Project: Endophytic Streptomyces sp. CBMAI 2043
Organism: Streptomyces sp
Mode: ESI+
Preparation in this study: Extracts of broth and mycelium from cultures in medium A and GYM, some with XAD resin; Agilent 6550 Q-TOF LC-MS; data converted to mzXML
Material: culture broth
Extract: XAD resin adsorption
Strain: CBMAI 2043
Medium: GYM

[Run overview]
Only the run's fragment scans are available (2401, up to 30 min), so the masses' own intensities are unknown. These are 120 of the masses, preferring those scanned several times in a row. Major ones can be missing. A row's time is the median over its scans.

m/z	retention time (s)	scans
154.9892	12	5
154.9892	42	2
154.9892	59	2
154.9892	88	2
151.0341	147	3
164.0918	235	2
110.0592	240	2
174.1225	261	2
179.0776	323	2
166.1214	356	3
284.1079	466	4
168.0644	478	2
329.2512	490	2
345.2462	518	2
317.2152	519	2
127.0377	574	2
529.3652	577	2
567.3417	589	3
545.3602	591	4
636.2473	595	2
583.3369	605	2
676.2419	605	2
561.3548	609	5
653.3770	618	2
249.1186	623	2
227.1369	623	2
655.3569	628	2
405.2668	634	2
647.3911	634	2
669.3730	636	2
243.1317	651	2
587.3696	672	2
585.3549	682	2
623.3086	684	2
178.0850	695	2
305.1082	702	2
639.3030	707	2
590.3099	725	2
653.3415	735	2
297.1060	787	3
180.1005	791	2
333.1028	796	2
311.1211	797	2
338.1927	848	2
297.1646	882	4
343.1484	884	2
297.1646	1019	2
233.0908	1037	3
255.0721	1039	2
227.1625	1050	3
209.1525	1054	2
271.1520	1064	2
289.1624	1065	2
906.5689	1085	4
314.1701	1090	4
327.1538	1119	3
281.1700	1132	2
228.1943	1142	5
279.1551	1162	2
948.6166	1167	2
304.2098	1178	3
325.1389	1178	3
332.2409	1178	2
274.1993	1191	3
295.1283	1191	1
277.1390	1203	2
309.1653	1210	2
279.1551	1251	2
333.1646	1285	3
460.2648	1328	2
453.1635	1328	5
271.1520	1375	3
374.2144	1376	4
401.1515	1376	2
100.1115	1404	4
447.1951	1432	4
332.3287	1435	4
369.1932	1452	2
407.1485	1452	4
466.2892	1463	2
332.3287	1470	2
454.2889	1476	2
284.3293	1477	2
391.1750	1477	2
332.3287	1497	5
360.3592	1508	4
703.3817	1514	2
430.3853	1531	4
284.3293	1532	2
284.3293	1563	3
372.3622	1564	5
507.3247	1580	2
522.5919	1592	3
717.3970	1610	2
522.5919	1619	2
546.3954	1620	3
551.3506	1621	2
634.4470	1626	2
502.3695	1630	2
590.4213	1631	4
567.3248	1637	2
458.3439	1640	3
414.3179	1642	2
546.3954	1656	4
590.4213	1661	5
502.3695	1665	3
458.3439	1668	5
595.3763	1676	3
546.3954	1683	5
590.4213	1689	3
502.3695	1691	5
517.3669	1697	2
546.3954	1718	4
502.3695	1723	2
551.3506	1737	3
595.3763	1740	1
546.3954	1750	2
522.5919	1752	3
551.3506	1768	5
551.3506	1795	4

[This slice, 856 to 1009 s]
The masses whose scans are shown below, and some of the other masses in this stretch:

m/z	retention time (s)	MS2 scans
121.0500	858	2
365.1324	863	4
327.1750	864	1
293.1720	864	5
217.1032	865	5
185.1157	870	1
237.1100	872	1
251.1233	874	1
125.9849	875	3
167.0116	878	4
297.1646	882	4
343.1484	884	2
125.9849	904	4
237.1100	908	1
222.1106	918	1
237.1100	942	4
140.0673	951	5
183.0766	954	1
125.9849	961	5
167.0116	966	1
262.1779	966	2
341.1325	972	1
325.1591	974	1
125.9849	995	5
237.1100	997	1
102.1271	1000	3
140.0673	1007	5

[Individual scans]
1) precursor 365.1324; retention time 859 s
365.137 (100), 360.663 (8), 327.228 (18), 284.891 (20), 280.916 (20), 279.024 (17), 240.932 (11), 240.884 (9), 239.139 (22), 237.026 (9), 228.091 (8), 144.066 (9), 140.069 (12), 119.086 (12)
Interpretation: Fragments with one fitting formula: 144.066 C6H10NO3+, 119.086 C9H11+. Formula: undetermined. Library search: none.

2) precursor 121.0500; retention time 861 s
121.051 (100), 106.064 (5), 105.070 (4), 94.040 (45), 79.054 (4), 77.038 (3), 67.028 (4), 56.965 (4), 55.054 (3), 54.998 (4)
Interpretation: Mass differences fit HCN to 94.040. Likely formula C5H4N4 ([M+H]+, ion C5H5N4+). This spectrum alone may not be enough to confirm it. (p = 0.70).
Candidates for C5H4N4 [M+H]+, with the chance of each:
Purine, c1ncc2nc[nH]c2n1: 0.51
other: 0.49

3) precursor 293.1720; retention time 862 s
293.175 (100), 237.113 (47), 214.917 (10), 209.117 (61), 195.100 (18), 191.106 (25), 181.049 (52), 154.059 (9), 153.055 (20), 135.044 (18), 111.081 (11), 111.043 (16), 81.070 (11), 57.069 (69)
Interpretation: Mass differences fit C4H8 to 237.113. Fragments with one fitting formula: 111.081 C7H11O+, 81.070 C6H9+, 57.069 C4H9+. Candidate ion formulas, none certain: C17H25O4+ 0.75. Top candidate: [M+H]+ of C17H24O4. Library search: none.

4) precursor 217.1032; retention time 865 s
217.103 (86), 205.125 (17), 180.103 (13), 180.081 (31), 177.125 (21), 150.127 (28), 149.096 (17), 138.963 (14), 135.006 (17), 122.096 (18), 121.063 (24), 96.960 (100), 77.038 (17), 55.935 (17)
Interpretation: Fragments with one fitting formula: 77.038 C6H5+. Formula: undetermined. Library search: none.

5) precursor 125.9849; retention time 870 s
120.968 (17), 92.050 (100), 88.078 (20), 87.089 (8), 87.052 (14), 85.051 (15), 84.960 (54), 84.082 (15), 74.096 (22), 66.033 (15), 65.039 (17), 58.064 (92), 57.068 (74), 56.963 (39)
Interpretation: Formula: undetermined. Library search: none.

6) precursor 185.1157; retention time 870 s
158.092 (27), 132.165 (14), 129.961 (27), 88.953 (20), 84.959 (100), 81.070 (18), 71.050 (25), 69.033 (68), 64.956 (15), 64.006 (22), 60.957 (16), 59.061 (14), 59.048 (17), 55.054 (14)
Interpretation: Tentative composition C10H17O3+. Some main peaks are unassigned, so the spectrum may be mixed.

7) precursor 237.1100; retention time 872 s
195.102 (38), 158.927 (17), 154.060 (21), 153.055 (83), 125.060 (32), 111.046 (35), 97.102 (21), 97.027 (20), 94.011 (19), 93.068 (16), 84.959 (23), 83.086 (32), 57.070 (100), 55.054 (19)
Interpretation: Assigned product ions: 195.102 C11H15O3+, 153.055 C8H9O3+, 125.060 C7H9O2+, 83.086 C6H11+, 57.070 C4H9+, 55.054 C4H7+. The ion is C13H17O4+. (p = 0.98)

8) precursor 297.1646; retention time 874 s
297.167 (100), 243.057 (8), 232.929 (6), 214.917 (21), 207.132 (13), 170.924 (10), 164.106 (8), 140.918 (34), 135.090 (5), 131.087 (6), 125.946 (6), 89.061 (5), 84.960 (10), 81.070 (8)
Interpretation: Fragments with one fitting formula: 89.061 C4H9O2+, 81.070 C6H9+. Commonly read as 89.061 (polyethylene glycol unit), though other structures fit. Formula: undetermined. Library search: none.

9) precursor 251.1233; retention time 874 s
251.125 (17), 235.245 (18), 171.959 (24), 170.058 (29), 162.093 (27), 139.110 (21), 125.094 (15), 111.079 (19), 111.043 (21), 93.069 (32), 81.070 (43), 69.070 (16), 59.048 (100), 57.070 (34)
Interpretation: Tentative composition C12H20NaO4+. (p = 0.63)

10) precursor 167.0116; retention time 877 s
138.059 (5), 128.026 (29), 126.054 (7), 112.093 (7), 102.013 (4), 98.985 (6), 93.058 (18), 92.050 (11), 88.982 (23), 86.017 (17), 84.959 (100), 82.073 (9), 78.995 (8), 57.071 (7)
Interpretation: Formula: undetermined. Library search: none.

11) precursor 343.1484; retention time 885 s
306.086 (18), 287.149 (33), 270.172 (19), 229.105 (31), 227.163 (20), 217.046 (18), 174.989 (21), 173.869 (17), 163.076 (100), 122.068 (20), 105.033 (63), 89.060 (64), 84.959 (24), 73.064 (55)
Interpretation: Assigned ions: 163.076 C10H11O2+, 105.033 C7H5O+, 73.064 C4H9O+. Tentative composition C18H24NaO5+. (p = 0.62)

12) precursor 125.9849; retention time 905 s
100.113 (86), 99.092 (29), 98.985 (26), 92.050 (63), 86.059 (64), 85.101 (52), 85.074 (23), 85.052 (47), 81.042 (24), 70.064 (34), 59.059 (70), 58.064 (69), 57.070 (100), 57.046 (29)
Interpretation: Formula: undetermined. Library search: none.

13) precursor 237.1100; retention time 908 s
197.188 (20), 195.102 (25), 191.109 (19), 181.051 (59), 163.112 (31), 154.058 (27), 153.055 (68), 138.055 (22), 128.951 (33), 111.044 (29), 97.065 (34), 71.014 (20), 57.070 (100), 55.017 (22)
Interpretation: The ion is C13H17O4+. (p = 0.95).
Candidates for C13H16O4 [M+H]+, with the chance of each:
COc1cc2c(cc1OC)C(=O)CC(C)(C)O2: 0.13
other: 0.87

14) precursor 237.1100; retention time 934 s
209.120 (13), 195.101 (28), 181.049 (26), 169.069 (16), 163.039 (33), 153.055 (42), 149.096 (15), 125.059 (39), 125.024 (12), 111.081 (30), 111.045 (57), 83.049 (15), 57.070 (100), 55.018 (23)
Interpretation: Likely formula C13H16O4 ([M+H]+, ion C13H17O4+). (p = 0.92)

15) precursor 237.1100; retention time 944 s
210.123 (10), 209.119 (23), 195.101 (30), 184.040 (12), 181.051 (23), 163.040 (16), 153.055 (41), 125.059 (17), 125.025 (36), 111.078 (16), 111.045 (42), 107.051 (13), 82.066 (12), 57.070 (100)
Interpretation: The ion is C13H17O4+. (p = 0.96)

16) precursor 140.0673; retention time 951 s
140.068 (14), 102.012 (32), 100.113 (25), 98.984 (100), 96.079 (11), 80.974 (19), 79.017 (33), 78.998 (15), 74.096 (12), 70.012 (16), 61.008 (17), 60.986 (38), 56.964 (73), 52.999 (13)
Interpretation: Mass differences fit CO2 to 96.079. Tentative composition C5H11NNaO2+. This spectrum alone may not be enough to confirm it. Some main peaks are unassigned, so the spectrum may be mixed.

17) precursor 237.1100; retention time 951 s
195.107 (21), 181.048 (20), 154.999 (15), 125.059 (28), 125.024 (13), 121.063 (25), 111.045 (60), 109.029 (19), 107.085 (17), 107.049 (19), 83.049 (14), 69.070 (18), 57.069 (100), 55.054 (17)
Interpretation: The ion is C13H17O4+. (p = 0.98)

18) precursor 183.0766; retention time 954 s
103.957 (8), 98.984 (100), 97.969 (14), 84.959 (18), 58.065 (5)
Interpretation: [M+H]+ of C6H15O4P; best candidate, uncertain: Triethyl phosphate, CCOP(=O)(OCC)OCC. This spectrum alone may not be enough to confirm it. (p = 0.55).
Candidates for C6H15O4P [M+H]+, with the chance of each:
Triethyl phosphate, CCOP(=O)(OCC)OCC: 0.55
other: 0.45

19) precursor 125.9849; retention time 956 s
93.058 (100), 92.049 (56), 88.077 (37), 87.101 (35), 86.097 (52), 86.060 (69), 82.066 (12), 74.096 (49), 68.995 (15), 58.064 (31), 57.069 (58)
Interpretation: Formula: undetermined. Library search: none.

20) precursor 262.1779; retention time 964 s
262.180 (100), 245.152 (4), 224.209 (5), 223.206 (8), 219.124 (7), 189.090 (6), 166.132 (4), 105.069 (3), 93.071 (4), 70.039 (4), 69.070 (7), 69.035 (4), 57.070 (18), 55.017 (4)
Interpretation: Assigned product ions: 105.069 C8H9+, 93.071 C7H9+, 69.070 C5H9+, 57.070 C4H9+, 55.017 C3H3O+. The ion is C16H24NO2+.

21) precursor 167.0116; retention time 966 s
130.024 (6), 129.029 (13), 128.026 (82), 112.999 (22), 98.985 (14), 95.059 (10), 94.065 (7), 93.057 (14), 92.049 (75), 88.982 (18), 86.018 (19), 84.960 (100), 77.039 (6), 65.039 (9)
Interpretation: Fragments with one fitting formula: 92.049 C6H6N+. Formula: undetermined. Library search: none.

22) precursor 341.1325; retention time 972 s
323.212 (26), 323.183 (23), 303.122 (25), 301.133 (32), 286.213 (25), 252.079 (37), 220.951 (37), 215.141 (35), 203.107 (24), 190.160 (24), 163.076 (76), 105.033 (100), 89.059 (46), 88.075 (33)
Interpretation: Assigned ions: 203.107 C13H15O2+, 163.076 C10H11O2+, 105.033 C7H5O+. Tentative composition C18H22NaO5+.

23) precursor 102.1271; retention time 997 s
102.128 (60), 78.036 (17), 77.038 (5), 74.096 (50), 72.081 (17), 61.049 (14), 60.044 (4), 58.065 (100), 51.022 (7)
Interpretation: Mass differences fit C2H4 to 74.096. [M+H]+ of C6H15N; best candidate, uncertain: Triethylamine, CCN(CC)CC. (p = 0.62). Class: Organonitrogen compounds.
Candidates for C6H15N [M+H]+, with the chance of each:
Triethylamine, CCN(CC)CC: 0.62
other: 0.38

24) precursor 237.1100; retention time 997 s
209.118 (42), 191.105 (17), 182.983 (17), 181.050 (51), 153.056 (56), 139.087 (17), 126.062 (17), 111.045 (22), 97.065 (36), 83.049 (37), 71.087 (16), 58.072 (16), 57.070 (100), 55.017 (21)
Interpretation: The ion is C13H17O4+. (p = 0.99).
Candidates for C13H16O4 [M+H]+, with the chance of each:
COc1cc2c(cc1OC)C(=O)CC(C)(C)O2: 0.14
other: 0.86

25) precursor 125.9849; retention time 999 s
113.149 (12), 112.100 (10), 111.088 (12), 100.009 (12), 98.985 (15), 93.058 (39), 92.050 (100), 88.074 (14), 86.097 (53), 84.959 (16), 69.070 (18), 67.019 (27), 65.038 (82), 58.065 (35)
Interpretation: Formula: undetermined. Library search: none.

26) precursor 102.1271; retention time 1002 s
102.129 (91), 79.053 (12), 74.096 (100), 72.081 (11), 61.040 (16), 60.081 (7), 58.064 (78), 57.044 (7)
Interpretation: Assigned product ions: 74.096 C4H12N+, 58.064 C3H8N+. Likely formula C6H15N ([M+H]+, ion C6H16N+). (p = 0.94). Class: Organonitrogen compounds.
Candidates for C6H15N [M+H]+, with the chance of each:
Triethylamine, CCN(CC)CC: 0.46
other: 0.54

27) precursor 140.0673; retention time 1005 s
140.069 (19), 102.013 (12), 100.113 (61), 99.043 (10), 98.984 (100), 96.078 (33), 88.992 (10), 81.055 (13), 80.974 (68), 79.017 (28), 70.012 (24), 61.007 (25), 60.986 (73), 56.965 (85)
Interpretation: Mass differences fit CO2 to 96.078. Tentative composition C5H11NNaO2+. This spectrum alone may not be enough to confirm it. Some main peaks are unassigned, so the spectrum may be mixed.

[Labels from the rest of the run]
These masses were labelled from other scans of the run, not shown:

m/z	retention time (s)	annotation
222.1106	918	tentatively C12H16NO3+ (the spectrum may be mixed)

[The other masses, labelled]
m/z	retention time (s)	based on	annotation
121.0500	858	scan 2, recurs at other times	probably C5H4N4 [M+H]+ (perhaps background, or a peak's tail)
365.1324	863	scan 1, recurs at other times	unknown (perhaps background, or a peak's tail)
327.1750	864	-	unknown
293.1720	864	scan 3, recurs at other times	unknown (perhaps background, or a peak's tail)
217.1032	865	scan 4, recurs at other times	unknown (perhaps background, or a peak's tail)
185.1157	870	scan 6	tentatively C10H17O3+ (the spectrum may be mixed)
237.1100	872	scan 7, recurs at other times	C13H17O4+ (perhaps background, or a peak's tail)
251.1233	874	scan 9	tentatively C12H20NaO4+
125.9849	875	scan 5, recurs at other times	unknown (perhaps background, or a peak's tail)
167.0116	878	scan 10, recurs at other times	unknown (perhaps background, or a peak's tail)
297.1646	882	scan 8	unknown
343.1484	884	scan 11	tentatively C18H24NaO5+
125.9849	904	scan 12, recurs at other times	unknown (perhaps background, or a peak's tail)
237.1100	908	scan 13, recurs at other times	C13H17O4+ (perhaps background, or a peak's tail)
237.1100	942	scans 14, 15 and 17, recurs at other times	probably C13H16O4 [M+H]+ (perhaps background, or a peak's tail)
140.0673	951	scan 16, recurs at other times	tentatively C5H11NNaO2+ (the spectrum may be mixed) (perhaps background, or a peak's tail)
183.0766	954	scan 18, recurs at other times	tentatively Triethyl phosphate, C6H15O4P [M+H]+, usually a lab contaminant (perhaps background, or a peak's tail)
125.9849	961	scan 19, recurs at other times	unknown (perhaps background, or a peak's tail)
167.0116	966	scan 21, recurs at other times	unknown (perhaps background, or a peak's tail)
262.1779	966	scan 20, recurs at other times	probably C16H24NO2+ (perhaps background, or a peak's tail)
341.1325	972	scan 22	tentatively C18H22NaO5+
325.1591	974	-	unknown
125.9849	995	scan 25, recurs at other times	unknown (perhaps background, or a peak's tail)
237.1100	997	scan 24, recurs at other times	C13H17O4+ (perhaps background, or a peak's tail)
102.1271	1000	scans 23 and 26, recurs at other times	tentatively Triethylamine, C6H15N [M+H]+, usually a lab contaminant (perhaps background, or a peak's tail)
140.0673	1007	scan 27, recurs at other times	tentatively C5H11NNaO2+ (the spectrum may be mixed) (perhaps background, or a peak's tail)